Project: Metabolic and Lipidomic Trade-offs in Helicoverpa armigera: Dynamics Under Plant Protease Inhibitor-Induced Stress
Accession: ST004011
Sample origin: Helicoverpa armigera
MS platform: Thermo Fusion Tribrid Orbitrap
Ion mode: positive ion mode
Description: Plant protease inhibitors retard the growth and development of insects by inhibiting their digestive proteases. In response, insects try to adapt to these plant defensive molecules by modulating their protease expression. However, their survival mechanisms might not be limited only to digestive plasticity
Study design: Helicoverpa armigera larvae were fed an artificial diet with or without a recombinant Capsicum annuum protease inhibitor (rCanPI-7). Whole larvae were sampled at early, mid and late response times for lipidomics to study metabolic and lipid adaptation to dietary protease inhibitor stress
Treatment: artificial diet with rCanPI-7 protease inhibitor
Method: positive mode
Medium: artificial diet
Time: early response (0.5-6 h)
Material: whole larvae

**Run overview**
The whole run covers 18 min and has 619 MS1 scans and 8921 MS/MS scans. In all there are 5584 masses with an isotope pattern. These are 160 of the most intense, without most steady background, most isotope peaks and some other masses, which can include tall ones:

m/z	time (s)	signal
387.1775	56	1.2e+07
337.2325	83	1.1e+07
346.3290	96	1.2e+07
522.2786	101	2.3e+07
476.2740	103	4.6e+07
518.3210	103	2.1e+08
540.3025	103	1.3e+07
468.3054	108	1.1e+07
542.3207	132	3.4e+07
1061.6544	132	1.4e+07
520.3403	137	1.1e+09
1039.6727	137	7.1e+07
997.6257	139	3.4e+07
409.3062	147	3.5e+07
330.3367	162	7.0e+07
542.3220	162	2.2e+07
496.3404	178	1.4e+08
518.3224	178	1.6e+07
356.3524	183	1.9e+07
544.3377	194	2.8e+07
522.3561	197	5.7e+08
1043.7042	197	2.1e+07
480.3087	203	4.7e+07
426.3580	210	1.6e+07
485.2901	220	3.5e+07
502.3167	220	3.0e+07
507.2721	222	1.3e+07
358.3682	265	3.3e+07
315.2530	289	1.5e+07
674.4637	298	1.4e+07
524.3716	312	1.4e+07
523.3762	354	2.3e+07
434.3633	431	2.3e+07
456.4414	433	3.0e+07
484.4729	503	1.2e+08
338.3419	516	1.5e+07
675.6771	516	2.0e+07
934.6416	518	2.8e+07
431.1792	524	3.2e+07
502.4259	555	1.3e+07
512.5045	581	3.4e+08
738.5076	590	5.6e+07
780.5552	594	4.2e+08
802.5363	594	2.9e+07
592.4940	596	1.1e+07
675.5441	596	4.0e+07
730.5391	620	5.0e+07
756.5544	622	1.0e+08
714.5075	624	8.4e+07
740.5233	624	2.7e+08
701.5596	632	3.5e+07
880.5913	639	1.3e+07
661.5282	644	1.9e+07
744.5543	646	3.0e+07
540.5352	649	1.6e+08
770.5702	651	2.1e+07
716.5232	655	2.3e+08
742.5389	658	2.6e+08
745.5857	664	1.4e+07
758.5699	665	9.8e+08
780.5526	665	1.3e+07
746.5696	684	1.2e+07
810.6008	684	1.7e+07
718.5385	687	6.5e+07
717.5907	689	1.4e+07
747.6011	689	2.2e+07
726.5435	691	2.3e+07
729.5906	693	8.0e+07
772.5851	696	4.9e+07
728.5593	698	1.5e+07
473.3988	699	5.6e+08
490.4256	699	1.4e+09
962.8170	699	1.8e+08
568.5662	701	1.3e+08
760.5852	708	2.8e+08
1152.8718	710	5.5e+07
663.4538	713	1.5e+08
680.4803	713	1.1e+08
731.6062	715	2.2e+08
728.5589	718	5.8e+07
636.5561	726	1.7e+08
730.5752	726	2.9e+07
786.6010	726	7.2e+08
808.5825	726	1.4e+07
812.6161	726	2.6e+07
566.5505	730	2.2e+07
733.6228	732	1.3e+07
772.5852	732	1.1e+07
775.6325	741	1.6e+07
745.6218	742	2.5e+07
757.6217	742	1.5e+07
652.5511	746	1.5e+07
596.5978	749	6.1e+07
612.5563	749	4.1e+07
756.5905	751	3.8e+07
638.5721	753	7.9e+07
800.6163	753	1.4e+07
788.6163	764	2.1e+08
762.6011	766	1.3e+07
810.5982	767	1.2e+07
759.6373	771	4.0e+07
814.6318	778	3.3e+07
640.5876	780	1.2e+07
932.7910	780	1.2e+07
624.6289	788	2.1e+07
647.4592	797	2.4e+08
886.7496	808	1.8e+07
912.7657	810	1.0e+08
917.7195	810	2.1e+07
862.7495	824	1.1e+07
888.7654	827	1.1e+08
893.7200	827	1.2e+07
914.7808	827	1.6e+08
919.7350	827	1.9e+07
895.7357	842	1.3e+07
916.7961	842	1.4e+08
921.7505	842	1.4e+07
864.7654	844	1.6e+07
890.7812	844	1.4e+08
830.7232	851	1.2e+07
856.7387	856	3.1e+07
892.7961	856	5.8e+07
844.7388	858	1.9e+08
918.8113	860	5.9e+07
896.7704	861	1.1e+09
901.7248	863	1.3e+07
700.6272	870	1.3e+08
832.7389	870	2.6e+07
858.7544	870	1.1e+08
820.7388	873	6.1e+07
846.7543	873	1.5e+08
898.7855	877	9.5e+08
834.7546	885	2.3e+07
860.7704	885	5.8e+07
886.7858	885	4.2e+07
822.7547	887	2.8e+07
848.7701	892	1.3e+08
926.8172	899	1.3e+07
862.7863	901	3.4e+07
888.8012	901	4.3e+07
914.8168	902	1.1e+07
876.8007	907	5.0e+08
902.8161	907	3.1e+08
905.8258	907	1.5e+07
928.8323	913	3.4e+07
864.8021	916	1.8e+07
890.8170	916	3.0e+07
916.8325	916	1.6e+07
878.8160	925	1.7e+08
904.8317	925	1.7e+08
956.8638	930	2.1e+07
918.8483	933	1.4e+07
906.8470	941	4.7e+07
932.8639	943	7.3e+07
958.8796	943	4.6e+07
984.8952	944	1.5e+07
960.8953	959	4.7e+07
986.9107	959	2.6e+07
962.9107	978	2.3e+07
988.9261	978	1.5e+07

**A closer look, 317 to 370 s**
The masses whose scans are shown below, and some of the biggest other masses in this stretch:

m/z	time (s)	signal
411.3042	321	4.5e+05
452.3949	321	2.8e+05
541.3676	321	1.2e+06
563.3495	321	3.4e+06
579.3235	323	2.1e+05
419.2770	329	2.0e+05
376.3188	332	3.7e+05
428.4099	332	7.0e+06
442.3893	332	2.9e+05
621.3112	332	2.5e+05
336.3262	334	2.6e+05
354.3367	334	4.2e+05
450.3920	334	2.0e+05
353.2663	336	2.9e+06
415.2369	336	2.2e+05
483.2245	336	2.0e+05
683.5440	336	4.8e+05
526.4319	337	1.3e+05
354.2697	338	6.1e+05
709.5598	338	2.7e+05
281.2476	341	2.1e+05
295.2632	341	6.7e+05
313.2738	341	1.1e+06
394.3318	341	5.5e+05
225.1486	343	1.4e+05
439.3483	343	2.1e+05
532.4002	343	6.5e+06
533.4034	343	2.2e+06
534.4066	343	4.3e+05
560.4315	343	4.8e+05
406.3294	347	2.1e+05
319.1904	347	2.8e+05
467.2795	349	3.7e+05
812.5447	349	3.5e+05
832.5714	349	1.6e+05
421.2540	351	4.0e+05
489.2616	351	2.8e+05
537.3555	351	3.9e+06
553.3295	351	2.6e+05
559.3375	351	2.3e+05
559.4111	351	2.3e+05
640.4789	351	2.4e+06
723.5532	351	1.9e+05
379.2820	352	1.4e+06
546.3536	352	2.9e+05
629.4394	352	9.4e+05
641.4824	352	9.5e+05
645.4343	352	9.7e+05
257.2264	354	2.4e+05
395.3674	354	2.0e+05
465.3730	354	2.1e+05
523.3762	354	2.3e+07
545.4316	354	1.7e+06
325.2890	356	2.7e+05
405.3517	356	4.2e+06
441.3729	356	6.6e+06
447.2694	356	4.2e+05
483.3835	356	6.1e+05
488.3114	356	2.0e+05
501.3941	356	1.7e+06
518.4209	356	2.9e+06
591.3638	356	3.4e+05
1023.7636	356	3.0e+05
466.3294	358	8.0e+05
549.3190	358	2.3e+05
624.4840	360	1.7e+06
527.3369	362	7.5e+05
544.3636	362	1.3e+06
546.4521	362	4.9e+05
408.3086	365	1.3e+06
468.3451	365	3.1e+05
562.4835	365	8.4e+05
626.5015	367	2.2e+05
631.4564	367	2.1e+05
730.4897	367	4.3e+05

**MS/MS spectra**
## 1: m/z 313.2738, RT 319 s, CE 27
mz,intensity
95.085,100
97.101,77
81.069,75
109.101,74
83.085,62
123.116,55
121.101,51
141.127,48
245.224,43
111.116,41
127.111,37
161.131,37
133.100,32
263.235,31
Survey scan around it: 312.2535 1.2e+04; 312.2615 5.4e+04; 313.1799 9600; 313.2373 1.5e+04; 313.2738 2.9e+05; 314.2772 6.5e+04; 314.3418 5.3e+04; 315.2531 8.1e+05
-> Assigned ions: 97.101 C7H13+, 95.085 C7H11+, 81.069 C6H9+. Ion formula C19H37O3+; adduct and structure open. Likely class: Fatty Acyls. May be an in-source fragment.

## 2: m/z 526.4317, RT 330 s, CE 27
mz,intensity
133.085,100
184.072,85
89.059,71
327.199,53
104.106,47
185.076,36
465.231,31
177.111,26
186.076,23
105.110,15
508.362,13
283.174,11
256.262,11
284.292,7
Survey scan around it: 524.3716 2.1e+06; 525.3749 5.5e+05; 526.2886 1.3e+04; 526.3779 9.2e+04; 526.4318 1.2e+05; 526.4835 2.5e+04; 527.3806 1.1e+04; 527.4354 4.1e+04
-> By mass alone: 133.085 C6H13O3+, 104.106 C5H14NO+, 89.059 C4H9O2+. Possible markers: 133.085 (polyethylene glycol unit), 104.106 (choline), 89.059 (polyethylene glycol unit). No confident formula. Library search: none. The spectrum may be mixed.

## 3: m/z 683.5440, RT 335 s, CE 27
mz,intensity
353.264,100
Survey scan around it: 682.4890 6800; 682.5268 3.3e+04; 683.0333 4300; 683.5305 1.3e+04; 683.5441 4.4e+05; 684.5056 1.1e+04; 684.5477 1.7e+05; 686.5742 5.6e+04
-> Ion formula C38H76NaO8+; adduct and structure open. A better scan would help confirm this.

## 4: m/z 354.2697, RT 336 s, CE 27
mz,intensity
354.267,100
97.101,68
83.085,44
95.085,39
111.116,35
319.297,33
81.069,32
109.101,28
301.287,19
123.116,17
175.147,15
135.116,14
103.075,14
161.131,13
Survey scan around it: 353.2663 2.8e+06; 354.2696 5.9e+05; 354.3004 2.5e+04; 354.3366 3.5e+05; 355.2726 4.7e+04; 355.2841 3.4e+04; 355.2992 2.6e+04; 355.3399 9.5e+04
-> Best ion formula, uncertain: C19H38NaO4+. The selected precursor is its M+1 isotope peak.

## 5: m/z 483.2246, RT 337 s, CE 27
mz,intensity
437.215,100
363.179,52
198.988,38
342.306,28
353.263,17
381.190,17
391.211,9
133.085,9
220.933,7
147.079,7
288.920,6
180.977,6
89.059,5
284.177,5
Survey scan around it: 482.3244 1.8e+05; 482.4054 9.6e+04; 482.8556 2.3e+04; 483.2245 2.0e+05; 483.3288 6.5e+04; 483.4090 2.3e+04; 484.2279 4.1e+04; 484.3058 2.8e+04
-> By mass alone: 133.085 C6H13O3+, 89.059 C4H9O2+. No confident formula. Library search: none.

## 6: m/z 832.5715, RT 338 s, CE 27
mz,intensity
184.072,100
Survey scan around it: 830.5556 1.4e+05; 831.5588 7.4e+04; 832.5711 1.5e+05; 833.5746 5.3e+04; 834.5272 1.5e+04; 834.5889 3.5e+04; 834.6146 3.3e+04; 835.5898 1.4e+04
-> Best ion formula, uncertain: C44H83NO11P+. Likely class: Glycerophospholipids.

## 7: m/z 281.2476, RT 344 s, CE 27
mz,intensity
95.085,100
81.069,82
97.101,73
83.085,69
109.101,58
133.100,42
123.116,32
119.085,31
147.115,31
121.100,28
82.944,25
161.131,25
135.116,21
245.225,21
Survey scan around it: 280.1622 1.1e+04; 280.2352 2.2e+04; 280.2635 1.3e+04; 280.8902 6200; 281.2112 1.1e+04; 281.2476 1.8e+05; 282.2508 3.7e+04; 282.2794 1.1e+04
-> Assigned ions: 95.085 C7H11+, 81.069 C6H9+. Ion formula C18H33O2+; adduct and structure open. Likely class: Fatty Acyls.

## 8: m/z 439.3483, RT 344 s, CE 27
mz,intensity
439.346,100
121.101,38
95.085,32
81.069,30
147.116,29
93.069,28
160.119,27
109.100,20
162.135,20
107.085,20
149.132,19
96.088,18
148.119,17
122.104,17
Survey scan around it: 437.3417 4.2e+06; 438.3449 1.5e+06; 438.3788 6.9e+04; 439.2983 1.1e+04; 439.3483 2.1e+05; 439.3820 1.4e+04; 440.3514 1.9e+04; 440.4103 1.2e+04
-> By mass alone: 147.116 C11H15+, 121.101 C9H13+, 95.085 C7H11+, 93.069 C7H9+, 81.069 C6H9+. No confident formula. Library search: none.

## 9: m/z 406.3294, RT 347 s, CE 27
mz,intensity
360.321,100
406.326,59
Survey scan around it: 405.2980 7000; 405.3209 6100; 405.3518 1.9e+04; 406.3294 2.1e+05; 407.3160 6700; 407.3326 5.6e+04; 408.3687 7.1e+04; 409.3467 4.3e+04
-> Neutral losses: CH2O2 to 360.321. Best ion formula, uncertain: C23H45NNaO3+. A better scan would help confirm this.

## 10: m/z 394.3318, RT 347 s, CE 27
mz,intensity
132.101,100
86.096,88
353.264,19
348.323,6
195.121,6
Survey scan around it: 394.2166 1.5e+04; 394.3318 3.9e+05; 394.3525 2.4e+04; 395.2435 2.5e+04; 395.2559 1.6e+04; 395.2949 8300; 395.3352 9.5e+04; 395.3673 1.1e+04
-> Tentatively the lipid FA 18:2 amide of leucine (C24H43NO3, [M+H]+).

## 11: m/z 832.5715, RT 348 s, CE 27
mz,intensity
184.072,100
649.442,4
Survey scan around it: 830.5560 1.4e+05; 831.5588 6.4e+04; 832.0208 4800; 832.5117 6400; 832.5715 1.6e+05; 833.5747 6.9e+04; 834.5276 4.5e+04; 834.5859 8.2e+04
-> Best ion formula, uncertain: C44H83NO11P+. Likely class: Glycerophospholipids.

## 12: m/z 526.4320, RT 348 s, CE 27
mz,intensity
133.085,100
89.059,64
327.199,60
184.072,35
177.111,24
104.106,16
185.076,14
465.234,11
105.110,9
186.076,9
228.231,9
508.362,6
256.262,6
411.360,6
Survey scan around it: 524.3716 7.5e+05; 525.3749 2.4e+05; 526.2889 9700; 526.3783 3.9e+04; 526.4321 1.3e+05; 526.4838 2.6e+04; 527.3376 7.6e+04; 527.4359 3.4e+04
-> By mass alone: 133.085 C6H13O3+, 104.106 C5H14NO+, 89.059 C4H9O2+. Possible markers: 133.085 (polyethylene glycol unit), 104.106 (choline), 89.059 (polyethylene glycol unit). No confident formula. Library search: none.

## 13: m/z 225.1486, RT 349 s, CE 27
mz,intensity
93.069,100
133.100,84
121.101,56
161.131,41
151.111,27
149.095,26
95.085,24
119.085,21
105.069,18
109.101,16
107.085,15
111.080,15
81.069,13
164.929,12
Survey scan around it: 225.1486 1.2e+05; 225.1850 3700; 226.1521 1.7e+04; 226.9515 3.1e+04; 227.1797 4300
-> Ion formula C13H21O3+; adduct and structure open.

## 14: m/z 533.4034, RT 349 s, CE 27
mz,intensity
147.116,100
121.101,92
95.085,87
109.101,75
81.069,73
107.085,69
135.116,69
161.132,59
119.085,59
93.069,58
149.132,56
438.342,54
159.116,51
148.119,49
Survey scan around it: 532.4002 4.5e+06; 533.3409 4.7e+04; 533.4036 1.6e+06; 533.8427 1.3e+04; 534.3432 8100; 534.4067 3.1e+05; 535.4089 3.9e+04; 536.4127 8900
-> C32H54NO5+; most likely C32H50O5 as [M+NH4]+. No structure assigned. The selected precursor is its M+1 isotope peak.

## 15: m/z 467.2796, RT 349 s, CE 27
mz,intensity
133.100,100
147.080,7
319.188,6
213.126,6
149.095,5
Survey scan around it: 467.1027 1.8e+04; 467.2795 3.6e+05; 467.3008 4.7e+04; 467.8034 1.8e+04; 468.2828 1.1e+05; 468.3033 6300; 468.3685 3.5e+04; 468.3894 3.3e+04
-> Best ion formula, uncertain: C29H39O5+.

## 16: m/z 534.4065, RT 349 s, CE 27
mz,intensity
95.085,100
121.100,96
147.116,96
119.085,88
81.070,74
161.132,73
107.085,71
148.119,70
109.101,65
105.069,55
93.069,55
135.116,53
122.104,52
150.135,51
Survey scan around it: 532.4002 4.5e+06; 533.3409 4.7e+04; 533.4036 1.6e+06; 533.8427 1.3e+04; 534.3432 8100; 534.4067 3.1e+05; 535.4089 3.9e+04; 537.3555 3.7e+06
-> Best ion formula, uncertain: C32H54NO5+. The selected precursor is its M+2 isotope peak.

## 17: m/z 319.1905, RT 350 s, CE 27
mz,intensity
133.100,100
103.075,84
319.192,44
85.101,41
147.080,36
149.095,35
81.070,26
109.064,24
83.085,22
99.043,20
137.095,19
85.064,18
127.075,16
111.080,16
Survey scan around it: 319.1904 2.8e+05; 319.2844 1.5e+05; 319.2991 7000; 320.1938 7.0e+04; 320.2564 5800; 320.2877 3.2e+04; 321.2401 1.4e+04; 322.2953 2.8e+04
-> Best ion formula, uncertain: C19H27O4+.

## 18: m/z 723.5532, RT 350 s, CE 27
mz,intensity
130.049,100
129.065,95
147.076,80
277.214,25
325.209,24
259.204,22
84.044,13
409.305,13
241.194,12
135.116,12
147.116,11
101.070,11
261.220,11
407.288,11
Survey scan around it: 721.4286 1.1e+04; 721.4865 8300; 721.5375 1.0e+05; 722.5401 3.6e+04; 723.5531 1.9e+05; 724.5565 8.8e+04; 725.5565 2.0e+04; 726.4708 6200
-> By mass alone: 147.076 C5H11N2O3+, 135.116 C10H15+, 130.049 C5H8NO3+, 129.065 C5H9N2O2+, 84.044 C4H6NO+. No confident formula. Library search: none.

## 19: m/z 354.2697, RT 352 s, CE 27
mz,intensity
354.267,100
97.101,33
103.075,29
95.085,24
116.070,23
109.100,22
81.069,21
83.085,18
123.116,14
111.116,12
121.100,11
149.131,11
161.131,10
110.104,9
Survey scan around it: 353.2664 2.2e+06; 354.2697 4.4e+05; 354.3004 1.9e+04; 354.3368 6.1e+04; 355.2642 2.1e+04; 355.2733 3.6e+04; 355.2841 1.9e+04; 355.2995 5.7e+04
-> Best ion formula, uncertain: C19H38NaO4+. The selected precursor is its M+1 isotope peak.

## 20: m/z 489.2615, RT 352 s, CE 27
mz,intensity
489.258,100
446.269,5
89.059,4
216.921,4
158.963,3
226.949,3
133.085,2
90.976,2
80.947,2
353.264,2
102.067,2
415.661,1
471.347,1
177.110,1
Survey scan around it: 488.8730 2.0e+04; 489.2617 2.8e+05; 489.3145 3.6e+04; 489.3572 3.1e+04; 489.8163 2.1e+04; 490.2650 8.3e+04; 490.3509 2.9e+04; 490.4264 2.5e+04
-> By mass alone: 133.085 C6H13O3+, 89.059 C4H9O2+. Possible markers: 133.085 (polyethylene glycol unit), 89.059 (polyethylene glycol unit). No confident formula. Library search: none.

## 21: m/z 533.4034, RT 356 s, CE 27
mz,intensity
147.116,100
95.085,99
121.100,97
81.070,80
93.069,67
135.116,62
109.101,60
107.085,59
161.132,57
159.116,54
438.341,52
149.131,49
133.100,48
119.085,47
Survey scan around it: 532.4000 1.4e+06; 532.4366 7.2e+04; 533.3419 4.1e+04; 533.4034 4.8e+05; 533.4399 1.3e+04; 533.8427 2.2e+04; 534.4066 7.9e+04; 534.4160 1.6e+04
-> C32H54NO5+; most likely C32H50O5 as [M+NH4]+. No structure assigned. The selected precursor is its M+1 isotope peak.

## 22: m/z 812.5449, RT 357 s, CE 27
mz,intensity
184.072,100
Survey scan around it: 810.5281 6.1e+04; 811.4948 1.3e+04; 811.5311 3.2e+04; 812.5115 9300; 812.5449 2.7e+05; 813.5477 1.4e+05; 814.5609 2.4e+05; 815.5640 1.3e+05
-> Likely the lipid PC 36:5;O2 (C44H78NO10P, [M+H]+).

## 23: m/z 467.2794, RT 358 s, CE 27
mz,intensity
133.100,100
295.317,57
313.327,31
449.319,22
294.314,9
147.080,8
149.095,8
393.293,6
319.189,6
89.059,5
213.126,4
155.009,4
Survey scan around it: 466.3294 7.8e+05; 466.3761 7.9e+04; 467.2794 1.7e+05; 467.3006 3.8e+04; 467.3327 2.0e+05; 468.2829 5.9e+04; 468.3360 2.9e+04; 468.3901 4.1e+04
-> Best ion formula, uncertain: C29H39O5+. This ion alone may not settle the call. The spectrum may be mixed.

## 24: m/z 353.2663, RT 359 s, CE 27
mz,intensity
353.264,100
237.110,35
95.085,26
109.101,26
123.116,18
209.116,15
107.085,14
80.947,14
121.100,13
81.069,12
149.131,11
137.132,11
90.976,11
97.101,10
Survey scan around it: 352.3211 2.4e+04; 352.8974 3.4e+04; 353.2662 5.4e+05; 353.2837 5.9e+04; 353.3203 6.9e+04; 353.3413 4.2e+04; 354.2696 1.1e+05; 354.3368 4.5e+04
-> Best ion formula, uncertain: C19H38NaO4+.

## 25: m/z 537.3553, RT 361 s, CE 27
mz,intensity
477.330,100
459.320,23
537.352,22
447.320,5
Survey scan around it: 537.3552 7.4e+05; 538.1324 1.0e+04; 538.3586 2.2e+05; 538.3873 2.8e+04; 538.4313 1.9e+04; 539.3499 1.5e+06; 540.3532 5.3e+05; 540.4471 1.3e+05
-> Neutral losses: C2H4O2 to 477.330. Best ion formula, uncertain: C32H50NaO5+.
Chance of each structure for C32H50O5 [M+Na]+: Alisol B 23-acetate, CC(=O)OC(CC(C)C1=C2CC(O)C3C4(C)CCC(=O)C(C)(C)C4CCC3(C)C2(C)CC1)C1OC1(C)C (0.37) | Integracide B, C=C(CCC(C)C1CC=C2C3=C(C(O)C(OC(C)=O)C21C)C1(C)CC(O)C(O)C(C)(C)C1CC3)C(C)C (0.09) | not listed (0.54)

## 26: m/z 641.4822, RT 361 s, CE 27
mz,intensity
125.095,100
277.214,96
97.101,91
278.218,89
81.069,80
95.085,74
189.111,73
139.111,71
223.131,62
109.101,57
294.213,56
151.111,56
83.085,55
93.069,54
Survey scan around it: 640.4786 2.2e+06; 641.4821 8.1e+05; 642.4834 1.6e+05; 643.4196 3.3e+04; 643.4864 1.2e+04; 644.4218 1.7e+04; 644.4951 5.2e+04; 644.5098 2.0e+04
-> By mass alone: 139.111 C9H15O+, 125.095 C8H13O+, 97.101 C7H13+, 95.085 C7H11+, 81.069 C6H9+. Ranked ion formulas (unconfirmed): C33H69O11+ 0.28. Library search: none.

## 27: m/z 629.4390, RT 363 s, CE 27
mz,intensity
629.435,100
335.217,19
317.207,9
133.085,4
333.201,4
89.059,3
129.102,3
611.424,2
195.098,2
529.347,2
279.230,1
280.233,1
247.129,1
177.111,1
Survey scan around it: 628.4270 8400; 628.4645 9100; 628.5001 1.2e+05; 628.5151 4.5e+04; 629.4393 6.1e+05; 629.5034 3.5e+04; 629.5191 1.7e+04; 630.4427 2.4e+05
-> By mass alone: 133.085 C6H13O3+, 129.102 C6H13N2O+, 89.059 C4H9O2+. Possible markers: 133.085 (polyethylene glycol unit), 89.059 (polyethylene glycol unit). No confident formula. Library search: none.

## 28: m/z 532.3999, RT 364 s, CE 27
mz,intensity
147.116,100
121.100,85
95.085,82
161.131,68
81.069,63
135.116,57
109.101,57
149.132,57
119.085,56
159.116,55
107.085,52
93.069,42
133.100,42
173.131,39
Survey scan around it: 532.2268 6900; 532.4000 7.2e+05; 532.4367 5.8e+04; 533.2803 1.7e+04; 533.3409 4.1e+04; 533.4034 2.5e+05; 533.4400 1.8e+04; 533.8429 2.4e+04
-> C32H54NO5+; most likely C32H50O5 as [M+NH4]+. No structure assigned.

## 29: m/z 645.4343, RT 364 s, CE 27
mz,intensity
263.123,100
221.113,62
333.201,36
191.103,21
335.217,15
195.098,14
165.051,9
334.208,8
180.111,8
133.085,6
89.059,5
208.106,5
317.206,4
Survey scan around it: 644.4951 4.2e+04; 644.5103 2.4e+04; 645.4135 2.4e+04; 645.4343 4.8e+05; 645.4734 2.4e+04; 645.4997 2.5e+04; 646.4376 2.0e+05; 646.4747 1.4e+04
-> Best ion formula, uncertain: C36H62NaO8+. This ion alone may not settle the call.

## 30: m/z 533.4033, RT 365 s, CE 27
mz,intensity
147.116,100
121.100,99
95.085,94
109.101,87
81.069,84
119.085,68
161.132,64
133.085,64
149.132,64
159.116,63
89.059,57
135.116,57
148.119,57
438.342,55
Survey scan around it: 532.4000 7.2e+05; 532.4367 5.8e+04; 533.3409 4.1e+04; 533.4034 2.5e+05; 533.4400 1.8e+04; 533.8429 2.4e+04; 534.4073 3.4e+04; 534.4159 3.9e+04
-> C32H54NO5+; most likely C32H50O5 as [M+NH4]+. No structure assigned. The selected precursor is its M+1 isotope peak.

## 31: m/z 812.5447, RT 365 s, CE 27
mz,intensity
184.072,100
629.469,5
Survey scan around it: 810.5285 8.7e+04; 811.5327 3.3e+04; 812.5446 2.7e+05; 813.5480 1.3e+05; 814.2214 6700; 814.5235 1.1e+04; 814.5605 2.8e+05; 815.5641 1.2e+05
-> Ion formula C44H79NO10P+; adduct and structure open. Likely class: Glycerophospholipids.

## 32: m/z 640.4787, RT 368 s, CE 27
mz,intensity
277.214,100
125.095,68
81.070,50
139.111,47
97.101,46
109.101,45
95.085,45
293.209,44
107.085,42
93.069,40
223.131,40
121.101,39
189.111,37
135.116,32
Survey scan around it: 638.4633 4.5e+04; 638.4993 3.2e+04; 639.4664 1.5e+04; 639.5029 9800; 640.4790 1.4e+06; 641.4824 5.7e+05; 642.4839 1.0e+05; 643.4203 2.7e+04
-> Best ion formula, uncertain: C36H66NO8+.

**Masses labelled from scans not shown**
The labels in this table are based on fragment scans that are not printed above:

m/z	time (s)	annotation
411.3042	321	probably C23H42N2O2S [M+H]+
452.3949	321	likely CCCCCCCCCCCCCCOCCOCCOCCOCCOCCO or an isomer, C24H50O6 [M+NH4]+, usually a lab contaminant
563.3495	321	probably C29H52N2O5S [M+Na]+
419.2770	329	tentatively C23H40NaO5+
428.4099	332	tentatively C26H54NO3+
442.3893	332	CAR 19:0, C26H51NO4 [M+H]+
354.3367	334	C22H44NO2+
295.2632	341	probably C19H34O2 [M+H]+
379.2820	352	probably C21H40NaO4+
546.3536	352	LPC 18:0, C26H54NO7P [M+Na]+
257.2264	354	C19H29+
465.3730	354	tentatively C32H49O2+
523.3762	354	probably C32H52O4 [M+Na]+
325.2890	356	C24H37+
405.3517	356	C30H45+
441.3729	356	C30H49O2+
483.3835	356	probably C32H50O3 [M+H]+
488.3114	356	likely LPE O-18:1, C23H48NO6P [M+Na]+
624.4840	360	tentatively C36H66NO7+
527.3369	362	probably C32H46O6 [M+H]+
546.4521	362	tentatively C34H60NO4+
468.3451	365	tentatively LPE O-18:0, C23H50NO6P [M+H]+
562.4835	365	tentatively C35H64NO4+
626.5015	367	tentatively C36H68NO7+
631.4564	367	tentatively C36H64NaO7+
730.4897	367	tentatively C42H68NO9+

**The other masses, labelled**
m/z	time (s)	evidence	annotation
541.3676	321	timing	probably [M+H]+ of the molecule that gives 563.3495 (C29H52N2O5S)
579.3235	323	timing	probably [M+K]+ of the molecule that gives 563.3495 (C29H52N2O5S)
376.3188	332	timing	probably [M+Na]+ of the molecule that gives 354.3367 (C22H43NO2)
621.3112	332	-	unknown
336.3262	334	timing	probably [M+H-H2O]+ of the molecule that gives 354.3367 (C22H43NO2)
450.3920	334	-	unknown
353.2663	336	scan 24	tentatively C19H38NaO4+
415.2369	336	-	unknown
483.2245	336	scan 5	unknown
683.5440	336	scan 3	probably C38H76NaO8+
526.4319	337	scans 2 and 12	unknown
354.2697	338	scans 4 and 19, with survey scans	probably an isotope peak of 353.2663
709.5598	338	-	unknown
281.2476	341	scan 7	C18H33O2+
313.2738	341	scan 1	C19H37O3+
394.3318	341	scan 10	tentatively FA 18:2 amide of leucine, C24H43NO3 [M+H]+
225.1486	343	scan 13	C13H21O3+
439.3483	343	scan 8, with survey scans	probably an isotope peak of 437.3417
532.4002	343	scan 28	probably C32H50O5 [M+NH4]+
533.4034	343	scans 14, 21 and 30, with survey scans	probably an isotope peak of 532.4002
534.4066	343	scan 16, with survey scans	probably an isotope peak of 532.4002
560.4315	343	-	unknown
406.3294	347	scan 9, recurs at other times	tentatively C23H45NNaO3+ (perhaps background, or a peak's tail)
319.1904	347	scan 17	tentatively C19H27O4+
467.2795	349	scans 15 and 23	tentatively C29H39O5+
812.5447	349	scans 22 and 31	likely PC 36:5;O2, C44H78NO10P [M+H]+
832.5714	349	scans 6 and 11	tentatively C44H83NO11P+
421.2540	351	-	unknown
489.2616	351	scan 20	unknown
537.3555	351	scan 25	tentatively C32H50NaO5+, which with 553.3295 and 559.3375 fits [M+Na]+ of C32H50O5
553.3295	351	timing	probably [M+K]+ of the molecule that gives 537.3555 (tentatively C32H50O5)
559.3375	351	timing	probably [M+2Na-H]+ of the molecule that gives 537.3555 (tentatively C32H50O5)
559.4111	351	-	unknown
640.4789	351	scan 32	tentatively C36H66NO8+
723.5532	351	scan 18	unknown
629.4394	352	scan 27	unknown
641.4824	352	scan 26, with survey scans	probably an isotope peak of 640.4789
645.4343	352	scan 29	tentatively C36H62NaO8+
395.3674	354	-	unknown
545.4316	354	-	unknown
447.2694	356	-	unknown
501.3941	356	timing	probably [M+H]+ of the molecule that gives 523.3762 (C32H52O4)
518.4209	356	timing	probably [M+NH4]+ of the molecule that gives 523.3762 (C32H52O4)
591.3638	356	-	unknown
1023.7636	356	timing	probably [2M+Na]+ of the molecule that gives 523.3762 (C32H52O4)
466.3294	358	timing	probably [M+H]+ of the molecule that gives 488.3114 (likely LPE O-18:1)
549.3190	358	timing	probably [M+Na]+ of the molecule that gives 527.3369 (C32H46O6)
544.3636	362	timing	probably [M+NH4]+ of the molecule that gives 527.3369 (C32H46O6)
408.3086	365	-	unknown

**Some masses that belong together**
- At 321 s, 3 masses probably come from one molecule, C29H52N2O5S: 563.3495 [M+Na]+, 541.3676 [M+H]+ and 579.3235 [M+K]+.
- At 334 s, 3 masses probably come from one molecule, C22H43NO2: 354.3367 [M+H]+, 376.3188 [M+Na]+ and 336.3262 [M+H-H2O]+.
- At 351 s, 3 masses probably come from one molecule, C32H50O5: 537.3555 [M+Na]+, 553.3295 [M+K]+ and 559.3375 [M+2Na-H]+.
- At 354 s, 4 masses probably come from one molecule, C32H52O4: 523.3762 [M+Na]+, 501.3941 [M+H]+, 518.4209 [M+NH4]+ and 1023.7636 [2M+Na]+.
- At 356 s, 2 masses probably come from one molecule, likely LPE O-18:1 (C23H48NO6P): 488.3114 [M+Na]+ and 466.3294 [M+H]+.
- At 362 s, 3 masses probably come from one molecule, C32H46O6: 527.3369 [M+H]+, 549.3190 [M+Na]+ and 544.3636 [M+NH4]+.